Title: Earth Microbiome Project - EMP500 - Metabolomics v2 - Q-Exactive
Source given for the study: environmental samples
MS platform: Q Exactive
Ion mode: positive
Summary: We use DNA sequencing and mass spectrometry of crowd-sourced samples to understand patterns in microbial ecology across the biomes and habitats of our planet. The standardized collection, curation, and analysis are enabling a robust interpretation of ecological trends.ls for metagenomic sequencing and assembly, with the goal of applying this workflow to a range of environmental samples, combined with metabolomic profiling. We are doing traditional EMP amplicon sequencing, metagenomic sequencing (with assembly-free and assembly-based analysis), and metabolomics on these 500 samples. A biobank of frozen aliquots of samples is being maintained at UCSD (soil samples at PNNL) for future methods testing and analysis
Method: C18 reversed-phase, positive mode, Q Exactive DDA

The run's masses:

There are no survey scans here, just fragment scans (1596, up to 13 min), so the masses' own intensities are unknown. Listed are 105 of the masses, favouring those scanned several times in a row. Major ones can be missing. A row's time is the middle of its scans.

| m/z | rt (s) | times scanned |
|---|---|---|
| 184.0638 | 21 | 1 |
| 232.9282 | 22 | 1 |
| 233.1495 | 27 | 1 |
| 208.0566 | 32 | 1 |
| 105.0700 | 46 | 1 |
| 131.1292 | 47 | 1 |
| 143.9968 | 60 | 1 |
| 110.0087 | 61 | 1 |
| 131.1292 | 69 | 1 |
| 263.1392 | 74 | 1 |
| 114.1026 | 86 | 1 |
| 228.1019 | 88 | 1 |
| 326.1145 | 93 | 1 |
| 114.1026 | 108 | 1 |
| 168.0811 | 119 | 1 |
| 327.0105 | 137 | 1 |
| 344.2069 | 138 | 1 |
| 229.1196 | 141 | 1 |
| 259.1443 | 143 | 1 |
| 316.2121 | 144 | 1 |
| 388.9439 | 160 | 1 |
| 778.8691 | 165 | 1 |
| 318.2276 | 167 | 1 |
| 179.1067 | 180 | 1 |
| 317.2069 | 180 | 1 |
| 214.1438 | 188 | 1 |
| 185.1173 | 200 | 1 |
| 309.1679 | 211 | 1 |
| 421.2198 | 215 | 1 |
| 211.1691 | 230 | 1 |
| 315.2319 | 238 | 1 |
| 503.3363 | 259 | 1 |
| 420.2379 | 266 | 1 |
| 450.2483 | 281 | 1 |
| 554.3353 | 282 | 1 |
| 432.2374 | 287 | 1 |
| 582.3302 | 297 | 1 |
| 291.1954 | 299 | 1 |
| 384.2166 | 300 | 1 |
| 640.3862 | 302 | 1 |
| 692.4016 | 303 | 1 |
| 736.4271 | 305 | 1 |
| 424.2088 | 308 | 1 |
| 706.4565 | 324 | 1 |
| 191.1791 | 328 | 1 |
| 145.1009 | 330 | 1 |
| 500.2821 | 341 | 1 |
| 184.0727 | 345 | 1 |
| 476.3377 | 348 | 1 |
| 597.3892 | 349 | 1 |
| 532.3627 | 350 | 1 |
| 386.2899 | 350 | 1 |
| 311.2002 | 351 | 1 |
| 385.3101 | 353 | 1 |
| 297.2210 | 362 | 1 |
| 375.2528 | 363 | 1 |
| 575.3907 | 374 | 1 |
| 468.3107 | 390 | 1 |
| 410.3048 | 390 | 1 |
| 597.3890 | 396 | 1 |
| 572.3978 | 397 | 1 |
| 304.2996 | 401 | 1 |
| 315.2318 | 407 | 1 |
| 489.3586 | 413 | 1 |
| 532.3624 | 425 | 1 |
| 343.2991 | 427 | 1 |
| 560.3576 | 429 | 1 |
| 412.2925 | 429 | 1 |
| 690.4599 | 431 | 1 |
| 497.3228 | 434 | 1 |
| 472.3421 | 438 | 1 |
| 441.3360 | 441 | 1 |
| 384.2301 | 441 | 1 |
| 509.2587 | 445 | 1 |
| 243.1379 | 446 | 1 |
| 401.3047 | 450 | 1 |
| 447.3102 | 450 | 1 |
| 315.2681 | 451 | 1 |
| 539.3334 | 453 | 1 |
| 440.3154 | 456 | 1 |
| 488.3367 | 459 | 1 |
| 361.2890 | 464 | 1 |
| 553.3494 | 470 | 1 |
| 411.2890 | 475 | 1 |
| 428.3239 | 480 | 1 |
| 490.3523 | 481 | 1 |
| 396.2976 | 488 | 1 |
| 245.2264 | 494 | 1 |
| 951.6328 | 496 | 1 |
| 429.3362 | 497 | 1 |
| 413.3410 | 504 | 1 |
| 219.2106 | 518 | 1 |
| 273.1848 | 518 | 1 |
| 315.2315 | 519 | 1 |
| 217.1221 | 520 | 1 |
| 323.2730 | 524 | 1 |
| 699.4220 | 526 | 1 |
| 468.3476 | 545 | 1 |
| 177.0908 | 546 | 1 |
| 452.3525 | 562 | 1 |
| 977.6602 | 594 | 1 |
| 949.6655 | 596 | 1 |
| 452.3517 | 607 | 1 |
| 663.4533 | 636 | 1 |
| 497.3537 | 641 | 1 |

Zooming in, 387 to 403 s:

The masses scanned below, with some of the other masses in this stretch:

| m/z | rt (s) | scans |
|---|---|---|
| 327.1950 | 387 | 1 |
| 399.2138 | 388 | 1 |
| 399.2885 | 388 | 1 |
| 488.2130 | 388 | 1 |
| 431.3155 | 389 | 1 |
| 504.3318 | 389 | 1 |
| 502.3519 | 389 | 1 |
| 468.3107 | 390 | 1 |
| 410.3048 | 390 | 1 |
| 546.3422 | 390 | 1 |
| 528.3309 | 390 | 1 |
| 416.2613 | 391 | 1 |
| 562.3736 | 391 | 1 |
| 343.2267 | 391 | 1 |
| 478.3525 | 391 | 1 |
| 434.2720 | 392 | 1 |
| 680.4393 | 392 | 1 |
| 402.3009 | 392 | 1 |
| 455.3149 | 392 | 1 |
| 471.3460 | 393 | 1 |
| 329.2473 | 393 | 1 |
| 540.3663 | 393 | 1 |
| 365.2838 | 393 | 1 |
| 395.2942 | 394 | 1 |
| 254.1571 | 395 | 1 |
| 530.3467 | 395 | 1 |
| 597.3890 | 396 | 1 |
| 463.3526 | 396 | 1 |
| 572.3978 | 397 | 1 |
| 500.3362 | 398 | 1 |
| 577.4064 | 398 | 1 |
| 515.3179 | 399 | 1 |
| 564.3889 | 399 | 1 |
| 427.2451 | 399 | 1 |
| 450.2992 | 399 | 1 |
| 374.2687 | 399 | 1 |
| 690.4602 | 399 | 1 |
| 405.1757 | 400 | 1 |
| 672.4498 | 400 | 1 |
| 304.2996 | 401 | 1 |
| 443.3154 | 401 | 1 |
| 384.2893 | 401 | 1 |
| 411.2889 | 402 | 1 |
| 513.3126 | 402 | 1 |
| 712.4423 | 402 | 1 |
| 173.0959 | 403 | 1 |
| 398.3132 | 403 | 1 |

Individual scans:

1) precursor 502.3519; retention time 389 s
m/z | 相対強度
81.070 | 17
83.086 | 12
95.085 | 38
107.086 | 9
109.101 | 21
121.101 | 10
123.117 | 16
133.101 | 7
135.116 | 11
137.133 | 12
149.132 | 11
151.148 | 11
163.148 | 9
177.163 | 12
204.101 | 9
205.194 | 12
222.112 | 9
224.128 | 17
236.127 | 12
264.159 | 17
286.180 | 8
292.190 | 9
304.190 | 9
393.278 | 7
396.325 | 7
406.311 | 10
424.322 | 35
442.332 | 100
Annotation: Ion C30H48NO5+, likely [M+H]+ of C30H47NO5; structure open. (p = 0.95).
Assigned peaks:
- 442.332 = C28H44NO3+ (C2H4O2 lost)
- 424.322 = C28H42NO2+ (C2H6O3 lost)
- 406.311 = C28H40NO+
- 396.325 = C27H42NO+
- 393.278 = C27H37O2+
- 304.190 = C18H26NO3+
- 292.190 = C17H26NO3+
- 286.180 = C18H24NO2+
- 264.159 = C15H22NO3+
- 236.127 = C13H18NO3+
- 224.128 = C12H18NO3+
- 222.112 = C12H16NO3+
- 205.194 = C15H25+
- 204.101 = C12H14NO2+
- 177.163 = C13H21+
- 163.148 = C12H19+
- 151.148 = C11H19+
- 149.132 = C11H17+
- 137.133 = C10H17+
- 109.101 = C8H13+
- 107.086 = C8H11+
- 95.085 = C7H11+
- 83.086 = C6H11+
- 81.070 = C6H9+

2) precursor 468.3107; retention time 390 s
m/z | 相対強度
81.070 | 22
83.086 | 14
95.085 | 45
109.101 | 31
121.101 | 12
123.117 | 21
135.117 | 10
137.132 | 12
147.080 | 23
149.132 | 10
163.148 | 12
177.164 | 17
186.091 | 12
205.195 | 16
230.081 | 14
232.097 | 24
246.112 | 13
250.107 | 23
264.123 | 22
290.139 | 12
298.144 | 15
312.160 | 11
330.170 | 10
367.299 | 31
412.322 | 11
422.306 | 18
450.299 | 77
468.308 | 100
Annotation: Composition C29H42NO4+; not identified further. (p = 0.99).
Assigned peaks:
- 468.308 = C29H42NO4+ (precursor)
- 450.299 = C29H40NO3+ (H2O lost)
- 422.306 = C28H40NO2+ (CH2O2 lost)
- 412.322 = C27H42NO2+ (C2O2 lost)
- 367.299 = C26H39O+
- 330.170 = C19H24NO4+
- 312.160 = C19H22NO3+
- 298.144 = C18H20NO3+
- 290.139 = C16H20NO4+
- 264.123 = C14H18NO4+
- 250.107 = C13H16NO4+
- 246.112 = C14H16NO3+
- 232.097 = C13H14NO3+
- 230.081 = C13H12NO3+
- 205.195 = C15H25+
- 186.091 = C12H12NO+
- 177.164 = C13H21+
- 163.148 = C12H19+
- 149.132 = C11H17+
- 147.080 = C10H11O+
- 137.132 = C10H17+
- 109.101 = C8H13+
- 95.085 = C7H11+
- 83.086 = C6H11+
- 81.070 = C6H9+

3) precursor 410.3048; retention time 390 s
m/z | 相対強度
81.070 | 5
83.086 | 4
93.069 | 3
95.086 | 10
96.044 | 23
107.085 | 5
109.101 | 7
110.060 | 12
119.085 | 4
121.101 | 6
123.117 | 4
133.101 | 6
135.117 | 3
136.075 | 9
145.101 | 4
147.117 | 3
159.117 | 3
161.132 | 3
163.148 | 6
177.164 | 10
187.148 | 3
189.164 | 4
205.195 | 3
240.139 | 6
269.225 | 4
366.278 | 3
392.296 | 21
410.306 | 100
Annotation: Composition C27H40NO2+; not identified further. (p = 0.96).
Assigned peaks:
- 410.306 = C27H40NO2+ (precursor)
- 392.296 = C27H38NO+ (H2O lost)
- 366.278 = C25H36NO+ (C2H4O lost)
- 269.225 = C20H29+
- 240.139 = C16H18NO+
- 205.195 = C15H25+
- 189.164 = C14H21+
- 187.148 = C14H19+
- 177.164 = C13H21+
- 163.148 = C12H19+
- 161.132 = C12H17+
- 159.117 = C12H15+
- 147.117 = C11H15+
- 145.101 = C11H13+
- 136.075 = C8H10NO+
- 119.085 = C9H11+
- 110.060 = C6H8NO+
- 109.101 = C8H13+
- 107.085 = C8H11+
- 96.044 = C5H6NO+
- 95.086 = C7H11+
- 93.069 = C7H9+
- 83.086 = C6H11+
- 81.070 = C6H9+

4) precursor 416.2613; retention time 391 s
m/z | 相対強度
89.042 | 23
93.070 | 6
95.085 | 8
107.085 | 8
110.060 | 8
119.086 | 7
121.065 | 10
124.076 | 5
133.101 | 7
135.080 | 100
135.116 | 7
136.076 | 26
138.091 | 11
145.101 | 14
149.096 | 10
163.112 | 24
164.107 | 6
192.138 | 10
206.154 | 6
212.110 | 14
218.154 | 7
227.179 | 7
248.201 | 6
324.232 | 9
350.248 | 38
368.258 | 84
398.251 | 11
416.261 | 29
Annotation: Best ion formula, uncertain: C25H38NO2S+. (p = 0.72).
Assigned peaks:
- 416.261 = C25H38NO2S+ (precursor)
- 398.251 = C25H36NOS+ (H2O lost)
- 368.258 = C24H34NO2+ (CH4S lost)
- 350.248 = C24H32NO+
- 324.232 = C22H30NO+ (C3H8OS lost)
- 248.201 = C16H26NO+
- 227.179 = C17H23+
- 218.154 = C14H20NO+
- 212.110 = C11H18NOS+
- 206.154 = C13H20NO+
- 192.138 = C12H18NO+
- 164.107 = C10H14NO+
- 163.112 = C11H15O+
- 149.096 = C10H13O+
- 145.101 = C11H13+
- 138.091 = C8H12NO+
- 136.076 = C8H10NO+
- 135.080 = C9H11O+
- 124.076 = C7H10NO+
- 121.065 = C8H9O+
- 119.086 = C9H11+
- 110.060 = C6H8NO+
- 107.085 = C8H11+
- 95.085 = C7H11+
- 93.070 = C7H9+
- 89.042 = C4H9S+

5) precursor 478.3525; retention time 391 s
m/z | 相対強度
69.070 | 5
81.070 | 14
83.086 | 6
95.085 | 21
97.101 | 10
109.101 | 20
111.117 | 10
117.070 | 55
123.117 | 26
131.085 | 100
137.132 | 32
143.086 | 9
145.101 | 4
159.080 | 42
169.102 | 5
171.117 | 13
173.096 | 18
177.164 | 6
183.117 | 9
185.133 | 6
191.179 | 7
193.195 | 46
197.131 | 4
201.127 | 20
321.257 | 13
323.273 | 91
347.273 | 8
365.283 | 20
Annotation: Ion C28H48NO5+, likely [M+NH4]+ of C28H44O5; structure open. (p = 0.99).
Assigned peaks:
- 365.283 = C26H37O+
- 347.273 = C26H35+
- 201.127 = C14H17O+
- 193.195 = C14H25+
- 191.179 = C14H23+
- 185.133 = C14H17+
- 183.117 = C14H15+
- 177.164 = C13H21+
- 173.096 = C12H13O+
- 171.117 = C13H15+
- 169.102 = C13H13+
- 159.080 = C11H11O+
- 145.101 = C11H13+
- 143.086 = C11H11+
- 137.132 = C10H17+
- 131.085 = C10H11+
- 117.070 = C9H9+
- 111.117 = C8H15+
- 109.101 = C8H13+
- 97.101 = C7H13+
- 95.085 = C7H11+
- 83.086 = C6H11+
- 81.070 = C6H9+
- 69.070 = C5H9+

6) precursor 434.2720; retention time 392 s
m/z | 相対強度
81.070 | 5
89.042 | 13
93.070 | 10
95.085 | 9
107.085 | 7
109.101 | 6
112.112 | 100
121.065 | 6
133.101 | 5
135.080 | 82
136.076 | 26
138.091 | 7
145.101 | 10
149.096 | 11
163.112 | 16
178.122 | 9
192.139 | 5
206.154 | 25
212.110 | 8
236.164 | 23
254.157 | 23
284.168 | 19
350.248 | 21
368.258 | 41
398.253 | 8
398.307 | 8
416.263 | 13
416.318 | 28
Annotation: Composition C25H40NO3S+; not identified further. (p = 0.95).
Assigned peaks:
- 416.263 = C25H38NO2S+ (H2O lost)
- 368.258 = C24H34NO2+
- 350.248 = C24H32NO+
- 284.168 = C15H26NO2S+
- 254.157 = C14H24NOS+
- 236.164 = C14H22NO2+
- 212.110 = C11H18NOS+
- 206.154 = C13H20NO+
- 192.139 = C12H18NO+
- 178.122 = C11H16NO+
- 163.112 = C11H15O+
- 149.096 = C10H13O+
- 145.101 = C11H13+
- 138.091 = C8H12NO+
- 136.076 = C8H10NO+
- 135.080 = C9H11O+
- 121.065 = C8H9O+
- 112.112 = C7H14N+
- 109.101 = C8H13+
- 107.085 = C8H11+
- 95.085 = C7H11+
- 93.070 = C7H9+
- 89.042 = C4H9S+
- 81.070 = C6H9+

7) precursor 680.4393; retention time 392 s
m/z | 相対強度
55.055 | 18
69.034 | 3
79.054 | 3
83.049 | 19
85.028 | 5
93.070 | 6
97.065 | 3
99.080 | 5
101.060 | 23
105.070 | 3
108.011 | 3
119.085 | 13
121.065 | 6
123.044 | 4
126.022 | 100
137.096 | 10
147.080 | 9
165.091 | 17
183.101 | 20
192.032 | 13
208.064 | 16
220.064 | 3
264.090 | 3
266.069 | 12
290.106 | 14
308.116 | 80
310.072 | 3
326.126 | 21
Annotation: [M+H]+ of C34H65NO10S; a weak lead is Carteriosulfonic acid C, CCCCCC=CC(O)CCCCCCCCCCCCCC(=O)OC(C)CC(O)C(O)CC(O)CCC(=O)NCCS(=O)(=O)O or something close to it. (p = 0.51).
Possible structures for C34H65NO10S [M+H]+ (probability):
- Carteriosulfonic acid C, CCCCCC=CC(O)CCCCCCCCCCCCCC(=O)OC(C)CC(O)C(O)CC(O)CCC(=O)NCCS(=O)(=O)O 32%
- other 68%
Assigned peaks:
- 326.126 = C12H24NO7S+
- 308.116 = C12H22NO6S+
- 290.106 = C12H20NO5S+
- 266.069 = C9H16NO6S+
- 208.064 = C7H14NO4S+
- 192.032 = C6H10NO4S+
- 183.101 = C10H15O3+
- 165.091 = C10H13O2+
- 147.080 = C10H11O+
- 137.096 = C9H13O+
- 126.022 = C2H8NO3S+
- 121.065 = C8H9O+
- 119.085 = C9H11+
- 101.060 = C5H9O2+
- 99.080 = C6H11O+
- 93.070 = C7H9+
- 85.028 = C4H5O2+
- 83.049 = C5H7O+
- 55.055 = C4H7+

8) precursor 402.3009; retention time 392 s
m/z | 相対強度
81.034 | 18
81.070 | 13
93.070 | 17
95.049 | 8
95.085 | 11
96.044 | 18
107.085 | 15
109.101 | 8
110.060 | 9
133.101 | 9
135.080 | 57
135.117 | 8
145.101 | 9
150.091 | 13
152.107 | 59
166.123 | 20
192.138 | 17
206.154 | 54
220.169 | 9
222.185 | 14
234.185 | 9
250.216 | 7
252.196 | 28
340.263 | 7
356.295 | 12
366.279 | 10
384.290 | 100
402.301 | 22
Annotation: Composition C25H40NO3+; not identified further. (p = 1.00).
Assigned peaks:
- 402.301 = C25H40NO3+ (precursor)
- 384.290 = C25H38NO2+ (H2O lost)
- 366.279 = C25H36NO+ (2 H2O lost)
- 356.295 = C24H38NO+ (CH2O2 lost)
- 340.263 = C23H34NO+ (C2H6O2 lost)
- 252.196 = C15H26NO2+
- 250.216 = C16H28NO+
- 234.185 = C15H24NO+
- 222.185 = C14H24NO+
- 220.169 = C14H22NO+
- 206.154 = C13H20NO+
- 192.138 = C12H18NO+
- 166.123 = C10H16NO+
- 152.107 = C9H14NO+
- 150.091 = C9H12NO+
- 145.101 = C11H13+
- 135.080 = C9H11O+
- 110.060 = C6H8NO+
- 109.101 = C8H13+
- 107.085 = C8H11+
- 96.044 = C5H6NO+
- 95.085 = C7H11+
- 95.049 = C6H7O+
- 93.070 = C7H9+
- 81.070 = C6H9+
- 81.034 = C5H5O+

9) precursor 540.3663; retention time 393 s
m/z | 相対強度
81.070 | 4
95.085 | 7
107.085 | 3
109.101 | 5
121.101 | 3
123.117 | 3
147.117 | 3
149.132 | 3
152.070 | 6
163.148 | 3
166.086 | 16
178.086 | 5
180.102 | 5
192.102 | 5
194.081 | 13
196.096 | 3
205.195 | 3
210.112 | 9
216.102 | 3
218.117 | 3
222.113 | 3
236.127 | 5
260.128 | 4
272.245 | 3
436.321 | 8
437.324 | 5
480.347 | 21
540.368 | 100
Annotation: Composition C33H50NO5+; not identified further. (p = 0.94).
Assigned peaks:
- 540.368 = C33H50NO5+ (precursor)
- 480.347 = C31H46NO3+ (C2H4O2 lost)
- 436.321 = C29H42NO2+
- 260.128 = C15H18NO3+
- 236.127 = C13H18NO3+
- 222.113 = C12H16NO3+
- 218.117 = C13H16NO2+
- 216.102 = C13H14NO2+
- 210.112 = C11H16NO3+
- 205.195 = C15H25+
- 194.081 = C10H12NO3+
- 192.102 = C11H14NO2+
- 180.102 = C10H14NO2+
- 178.086 = C10H12NO2+
- 166.086 = C9H12NO2+
- 163.148 = C12H19+
- 152.070 = C8H10NO2+
- 149.132 = C11H17+
- 147.117 = C11H15+
- 109.101 = C8H13+
- 107.085 = C8H11+
- 95.085 = C7H11+
- 81.070 = C6H9+

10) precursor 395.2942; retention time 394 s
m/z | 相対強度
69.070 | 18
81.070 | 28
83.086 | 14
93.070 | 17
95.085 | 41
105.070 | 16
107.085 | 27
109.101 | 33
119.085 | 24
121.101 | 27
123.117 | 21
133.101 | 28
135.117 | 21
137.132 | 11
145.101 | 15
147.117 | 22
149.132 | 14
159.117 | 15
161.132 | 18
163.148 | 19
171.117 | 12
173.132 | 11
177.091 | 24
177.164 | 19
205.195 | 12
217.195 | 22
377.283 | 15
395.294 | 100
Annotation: Composition C27H39O2+; not identified further. (p = 1.00).
Assigned peaks:
- 395.294 = C27H39O2+ (precursor)
- 377.283 = C27H37O+ (H2O lost)
- 217.195 = C16H25+
- 205.195 = C15H25+
- 177.164 = C13H21+
- 177.091 = C11H13O2+
- 173.132 = C13H17+
- 171.117 = C13H15+
- 163.148 = C12H19+
- 161.132 = C12H17+
- 159.117 = C12H15+
- 149.132 = C11H17+
- 147.117 = C11H15+
- 145.101 = C11H13+
- 137.132 = C10H17+
- 119.085 = C9H11+
- 109.101 = C8H13+
- 107.085 = C8H11+
- 105.070 = C8H9+
- 95.085 = C7H11+
- 93.070 = C7H9+
- 83.086 = C6H11+
- 81.070 = C6H9+
- 69.070 = C5H9+

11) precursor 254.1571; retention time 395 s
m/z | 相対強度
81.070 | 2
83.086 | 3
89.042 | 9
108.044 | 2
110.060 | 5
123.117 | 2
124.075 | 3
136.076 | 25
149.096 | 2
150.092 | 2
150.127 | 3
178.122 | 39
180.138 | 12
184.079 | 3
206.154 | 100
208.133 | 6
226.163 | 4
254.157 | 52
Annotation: Best ion formula, uncertain: C14H24NOS+. (p = 0.61).
Assigned peaks:
- 254.157 = C14H24NOS+ (precursor)
- 226.163 = C13H24NS+ (CO lost)
- 206.154 = C13H20NO+ (CH4S lost)
- 180.138 = C11H18NO+ (C3H6S lost)
- 178.122 = C11H16NO+ (C3H8S lost)
- 136.076 = C8H10NO+
- 110.060 = C6H8NO+
- 89.042 = C4H9S+

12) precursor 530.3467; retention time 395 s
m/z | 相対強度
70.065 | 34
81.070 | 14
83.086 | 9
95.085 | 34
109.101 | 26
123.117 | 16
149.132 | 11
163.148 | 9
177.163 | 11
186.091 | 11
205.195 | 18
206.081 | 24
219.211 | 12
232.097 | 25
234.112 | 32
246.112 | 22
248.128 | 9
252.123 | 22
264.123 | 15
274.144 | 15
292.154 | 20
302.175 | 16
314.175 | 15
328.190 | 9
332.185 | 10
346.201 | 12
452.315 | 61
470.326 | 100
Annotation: Ion C31H48NO6+, likely [M+H]+ of C31H47NO6; structure open. (p = 0.97).
Assigned peaks:
- 470.326 = C29H44NO4+ (C2H4O2 lost)
- 452.315 = C29H42NO3+ (C2H6O3 lost)
- 346.201 = C20H28NO4+
- 332.185 = C19H26NO4+
- 328.190 = C20H26NO3+
- 314.175 = C19H24NO3+
- 302.175 = C18H24NO3+
- 292.154 = C16H22NO4+
- 274.144 = C16H20NO3+
- 264.123 = C14H18NO4+
- 252.123 = C13H18NO4+
- 248.128 = C14H18NO3+
- 246.112 = C14H16NO3+
- 234.112 = C13H16NO3+
- 232.097 = C13H14NO3+
- 219.211 = C16H27+
- 206.081 = C11H12NO3+
- 205.195 = C15H25+
- 186.091 = C12H12NO+
- 177.163 = C13H21+
- 163.148 = C12H19+
- 149.132 = C11H17+
- 109.101 = C8H13+
- 95.085 = C7H11+
- 83.086 = C6H11+
- 81.070 = C6H9+
- 70.065 = C4H8N+

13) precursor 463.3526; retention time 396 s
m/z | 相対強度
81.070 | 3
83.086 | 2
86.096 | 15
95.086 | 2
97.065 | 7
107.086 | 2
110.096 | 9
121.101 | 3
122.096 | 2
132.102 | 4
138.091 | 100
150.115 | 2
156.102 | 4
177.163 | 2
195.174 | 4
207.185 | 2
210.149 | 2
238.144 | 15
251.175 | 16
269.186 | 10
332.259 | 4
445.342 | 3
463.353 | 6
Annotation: Composition C27H47N2O4+; not identified further. (p = 0.98).
Assigned peaks:
- 463.353 = C27H47N2O4+ (precursor)
- 269.186 = C14H25N2O3+
- 251.175 = C14H23N2O2+
- 238.144 = C13H20NO3+
- 156.102 = C8H14NO2+
- 138.091 = C8H12NO+
- 132.102 = C6H14NO2+
- 110.096 = C7H12N+
- 97.065 = C6H9O+
- 86.096 = C5H12N+

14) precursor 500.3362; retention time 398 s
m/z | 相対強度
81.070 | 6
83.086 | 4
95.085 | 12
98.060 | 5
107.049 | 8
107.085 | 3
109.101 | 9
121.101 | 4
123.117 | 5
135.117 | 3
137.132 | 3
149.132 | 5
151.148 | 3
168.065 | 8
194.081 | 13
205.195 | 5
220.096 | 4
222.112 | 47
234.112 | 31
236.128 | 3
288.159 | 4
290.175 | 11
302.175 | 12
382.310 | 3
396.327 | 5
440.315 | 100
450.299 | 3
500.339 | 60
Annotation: Ion C30H46NO5+, likely [M+H]+ of C30H45NO5; structure open. (p = 0.99).
Assigned peaks:
- 500.339 = C30H46NO5+ (precursor)
- 440.315 = C28H42NO3+ (C2H4O2 lost)
- 396.327 = C27H42NO+
- 302.175 = C18H24NO3+
- 290.175 = C17H24NO3+
- 234.112 = C13H16NO3+
- 222.112 = C12H16NO3+
- 220.096 = C12H14NO3+
- 205.195 = C15H25+
- 194.081 = C10H12NO3+
- 168.065 = C8H10NO3+
- 149.132 = C11H17+
- 109.101 = C8H13+
- 107.049 = C7H7O+
- 98.060 = C5H8NO+
- 95.085 = C7H11+
- 81.070 = C6H9+

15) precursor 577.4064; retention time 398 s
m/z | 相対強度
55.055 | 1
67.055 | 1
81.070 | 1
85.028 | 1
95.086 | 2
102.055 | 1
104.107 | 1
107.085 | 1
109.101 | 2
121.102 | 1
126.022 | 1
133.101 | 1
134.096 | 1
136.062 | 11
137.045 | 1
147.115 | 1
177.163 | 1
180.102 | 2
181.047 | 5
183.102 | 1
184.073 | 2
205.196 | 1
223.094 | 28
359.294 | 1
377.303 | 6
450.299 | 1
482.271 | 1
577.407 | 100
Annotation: Fragments with one fitting formula: 136.062 C5H6N5+, 109.101 C8H13+, 95.086 C7H11+. Often a marker: 136.062 (protonated adenine); isomers are possible. Ranked ion formulas (unconfirmed): C30H53N6O5+, score 0.10.

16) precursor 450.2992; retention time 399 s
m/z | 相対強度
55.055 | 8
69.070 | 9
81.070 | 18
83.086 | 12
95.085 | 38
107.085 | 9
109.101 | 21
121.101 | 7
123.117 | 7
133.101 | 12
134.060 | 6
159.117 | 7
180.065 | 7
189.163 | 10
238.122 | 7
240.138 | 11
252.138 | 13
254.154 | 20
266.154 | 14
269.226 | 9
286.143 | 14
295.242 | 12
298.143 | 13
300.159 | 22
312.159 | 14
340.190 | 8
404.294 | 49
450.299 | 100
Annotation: Composition C29H40NO3+; not identified further. (p = 0.96).
Assigned peaks:
- 450.299 = C29H40NO3+ (precursor)
- 404.294 = C28H38NO+ (CH2O2 lost)
- 340.190 = C21H26NO3+
- 312.159 = C19H22NO3+
- 300.159 = C18H22NO3+
- 298.143 = C18H20NO3+
- 295.242 = C22H31+
- 286.143 = C17H20NO3+
- 269.226 = C20H29+
- 266.154 = C18H20NO+
- 254.154 = C17H20NO+
- 252.138 = C17H18NO+
- 240.138 = C16H18NO+
- 238.122 = C16H16NO+
- 189.163 = C14H21+
- 180.065 = C9H10NO3+
- 159.117 = C12H15+
- 134.060 = C8H8NO+
- 109.101 = C8H13+
- 107.085 = C8H11+
- 95.085 = C7H11+
- 83.086 = C6H11+
- 81.070 = C6H9+
- 69.070 = C5H9+
- 55.055 = C4H7+

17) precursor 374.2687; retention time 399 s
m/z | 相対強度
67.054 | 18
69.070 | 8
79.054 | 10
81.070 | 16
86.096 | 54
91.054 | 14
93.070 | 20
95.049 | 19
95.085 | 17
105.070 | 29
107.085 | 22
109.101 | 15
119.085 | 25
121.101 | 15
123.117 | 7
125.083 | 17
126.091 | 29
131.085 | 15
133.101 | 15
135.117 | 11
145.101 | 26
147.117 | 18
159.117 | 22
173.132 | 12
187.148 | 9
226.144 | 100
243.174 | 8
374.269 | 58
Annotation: Ion C23H36NO3+, likely [M+H]+ of C23H35NO3; structure open. (p = 0.86).
Assigned peaks:
- 374.269 = C23H36NO3+ (precursor)
- 243.174 = C17H23O+
- 226.144 = C12H20NO3+
- 187.148 = C14H19+
- 173.132 = C13H17+
- 159.117 = C12H15+
- 147.117 = C11H15+
- 145.101 = C11H13+
- 131.085 = C10H11+
- 126.091 = C7H12NO+
- 119.085 = C9H11+
- 109.101 = C8H13+
- 107.085 = C8H11+
- 105.070 = C8H9+
- 95.085 = C7H11+
- 95.049 = C6H7O+
- 93.070 = C7H9+
- 91.054 = C7H7+
- 86.096 = C5H12N+
- 81.070 = C6H9+
- 79.054 = C6H7+
- 69.070 = C5H9+
- 67.054 = C5H7+

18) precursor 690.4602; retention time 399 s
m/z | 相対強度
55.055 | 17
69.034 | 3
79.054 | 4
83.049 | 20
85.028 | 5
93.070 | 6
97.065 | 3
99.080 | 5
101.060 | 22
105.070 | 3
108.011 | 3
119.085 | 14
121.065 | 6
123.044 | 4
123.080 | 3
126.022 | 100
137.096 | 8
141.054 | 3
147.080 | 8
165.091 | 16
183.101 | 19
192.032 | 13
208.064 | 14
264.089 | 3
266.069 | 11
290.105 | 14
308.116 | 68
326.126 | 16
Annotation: Ranked ion formulas (unconfirmed): C36H68NO9S+, score 0.78. Assuming C36H68NO9S+: assigned product ions: 326.126 C12H24NO7S+, 308.116 C12H22NO6S+, 290.105 C12H20NO5S+, 266.069 C9H16NO6S+, 208.064 C7H14NO4S+, 192.032 C6H10NO4S+, 183.101 C10H15O3+, 165.091 C10H13O2+, 147.080 C10H11O+, 137.096 C9H13O+, 121.065 C8H9O+, 119.085 C9H11+, 101.060 C5H9O2+, 99.080 C6H11O+, 93.070 C7H9+, 85.028 C4H5O2+, 83.049 C5H7O+, 55.055 C4H7+.

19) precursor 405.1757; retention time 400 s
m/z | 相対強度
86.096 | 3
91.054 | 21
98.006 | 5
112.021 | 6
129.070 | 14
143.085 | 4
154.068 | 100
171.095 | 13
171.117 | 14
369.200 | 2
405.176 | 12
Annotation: Fragments with one fitting formula: 171.117 C13H15+, 129.070 C10H9+, 91.054 C7H7+. Often a marker: 91.054 (benzyl or tropylium); isomers are possible.

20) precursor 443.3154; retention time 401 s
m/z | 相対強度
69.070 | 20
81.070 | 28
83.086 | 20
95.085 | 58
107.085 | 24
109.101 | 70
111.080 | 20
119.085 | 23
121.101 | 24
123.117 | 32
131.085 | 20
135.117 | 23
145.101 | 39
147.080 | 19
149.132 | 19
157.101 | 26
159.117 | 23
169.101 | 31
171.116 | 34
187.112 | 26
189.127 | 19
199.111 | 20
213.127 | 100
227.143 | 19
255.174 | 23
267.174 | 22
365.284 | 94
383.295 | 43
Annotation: Composition C28H43O4+; not identified further. (p = 1.00).
Assigned peaks:
- 383.295 = C26H39O2+ (C2H4O2 lost)
- 365.284 = C26H37O+ (C2H6O3 lost)
- 267.174 = C19H23O+
- 255.174 = C18H23O+
- 227.143 = C16H19O+
- 213.127 = C15H17O+
- 199.111 = C14H15O+
- 189.127 = C13H17O+
- 187.112 = C13H15O+
- 171.116 = C13H15+
- 169.101 = C13H13+
- 159.117 = C12H15+
- 157.101 = C12H13+
- 149.132 = C11H17+
- 147.080 = C10H11O+
- 145.101 = C11H13+
- 131.085 = C10H11+
- 119.085 = C9H11+
- 111.080 = C7H11O+
- 109.101 = C8H13+
- 107.085 = C8H11+
- 95.085 = C7H11+
- 83.086 = C6H11+
- 81.070 = C6H9+
- 69.070 = C5H9+

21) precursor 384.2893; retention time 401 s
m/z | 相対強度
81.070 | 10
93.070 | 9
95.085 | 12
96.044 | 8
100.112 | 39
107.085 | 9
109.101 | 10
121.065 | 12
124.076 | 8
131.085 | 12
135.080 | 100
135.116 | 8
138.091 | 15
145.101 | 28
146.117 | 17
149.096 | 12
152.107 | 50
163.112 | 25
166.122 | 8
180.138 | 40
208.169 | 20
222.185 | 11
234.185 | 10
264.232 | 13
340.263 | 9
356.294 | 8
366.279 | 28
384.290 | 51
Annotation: Composition C25H38NO2+; not identified further. (p = 1.00).
Assigned peaks:
- 384.290 = C25H38NO2+ (precursor)
- 366.279 = C25H36NO+ (H2O lost)
- 356.294 = C24H38NO+ (CO lost)
- 340.263 = C23H34NO+ (C2H4O lost)
- 264.232 = C17H30NO+
- 234.185 = C15H24NO+
- 222.185 = C14H24NO+
- 208.169 = C13H22NO+
- 180.138 = C11H18NO+
- 166.122 = C10H16NO+
- 163.112 = C11H15O+
- 152.107 = C9H14NO+
- 149.096 = C10H13O+
- 146.117 = C7H16NO2+
- 145.101 = C11H13+
- 138.091 = C8H12NO+
- 135.080 = C9H11O+
- 131.085 = C10H11+
- 124.076 = C7H10NO+
- 121.065 = C8H9O+
- 109.101 = C8H13+
- 107.085 = C8H11+
- 100.112 = C6H14N+
- 96.044 = C5H6NO+
- 95.085 = C7H11+
- 93.070 = C7H9+
- 81.070 = C6H9+

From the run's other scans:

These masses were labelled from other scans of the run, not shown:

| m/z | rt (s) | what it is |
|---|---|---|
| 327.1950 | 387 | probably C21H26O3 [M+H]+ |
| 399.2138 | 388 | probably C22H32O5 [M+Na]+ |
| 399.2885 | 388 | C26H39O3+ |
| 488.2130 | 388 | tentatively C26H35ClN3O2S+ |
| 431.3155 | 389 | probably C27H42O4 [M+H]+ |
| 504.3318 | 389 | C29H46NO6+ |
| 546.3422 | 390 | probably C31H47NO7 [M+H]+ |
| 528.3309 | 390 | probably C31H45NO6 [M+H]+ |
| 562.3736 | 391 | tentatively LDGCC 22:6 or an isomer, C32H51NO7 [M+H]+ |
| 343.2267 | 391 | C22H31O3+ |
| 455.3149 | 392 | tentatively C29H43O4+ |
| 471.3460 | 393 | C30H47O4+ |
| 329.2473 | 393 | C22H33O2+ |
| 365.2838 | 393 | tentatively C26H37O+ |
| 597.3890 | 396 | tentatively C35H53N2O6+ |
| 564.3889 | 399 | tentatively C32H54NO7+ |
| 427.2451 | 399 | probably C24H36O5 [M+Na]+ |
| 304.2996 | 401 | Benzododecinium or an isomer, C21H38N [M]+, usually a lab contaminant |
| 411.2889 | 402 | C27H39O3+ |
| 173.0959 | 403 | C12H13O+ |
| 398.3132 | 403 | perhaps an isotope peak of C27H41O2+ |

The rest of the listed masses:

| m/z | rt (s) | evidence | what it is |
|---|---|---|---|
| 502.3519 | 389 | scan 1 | probably C30H47NO5 [M+H]+ |
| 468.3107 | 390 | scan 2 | C29H42NO4+ |
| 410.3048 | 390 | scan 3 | C27H40NO2+ |
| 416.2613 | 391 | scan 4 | tentatively C25H38NO2S+ |
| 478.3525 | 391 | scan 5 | probably C28H44O5 [M+NH4]+ |
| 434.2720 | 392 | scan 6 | C25H40NO3S+ |
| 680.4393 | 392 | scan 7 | tentatively Carteriosulfonic acid C or an isomer, C34H65NO10S [M+H]+ |
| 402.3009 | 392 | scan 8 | C25H40NO3+ |
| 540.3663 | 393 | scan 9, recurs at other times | C33H50NO5+ (perhaps background, or a peak's tail) |
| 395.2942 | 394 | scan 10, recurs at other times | C27H39O2+ (perhaps background, or a peak's tail) |
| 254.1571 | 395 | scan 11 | tentatively C14H24NOS+ |
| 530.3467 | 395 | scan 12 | probably C31H47NO6 [M+H]+ |
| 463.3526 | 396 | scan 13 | C27H47N2O4+ |
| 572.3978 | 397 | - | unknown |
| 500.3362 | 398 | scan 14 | probably C30H45NO5 [M+H]+ |
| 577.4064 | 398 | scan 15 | unknown |
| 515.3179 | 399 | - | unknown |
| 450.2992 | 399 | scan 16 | C29H40NO3+ |
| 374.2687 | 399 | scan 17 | probably C23H35NO3 [M+H]+ |
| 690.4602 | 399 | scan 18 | unknown |
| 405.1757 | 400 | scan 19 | unknown |
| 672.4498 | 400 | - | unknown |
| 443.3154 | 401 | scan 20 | C28H43O4+ |
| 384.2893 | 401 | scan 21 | C25H38NO2+ |
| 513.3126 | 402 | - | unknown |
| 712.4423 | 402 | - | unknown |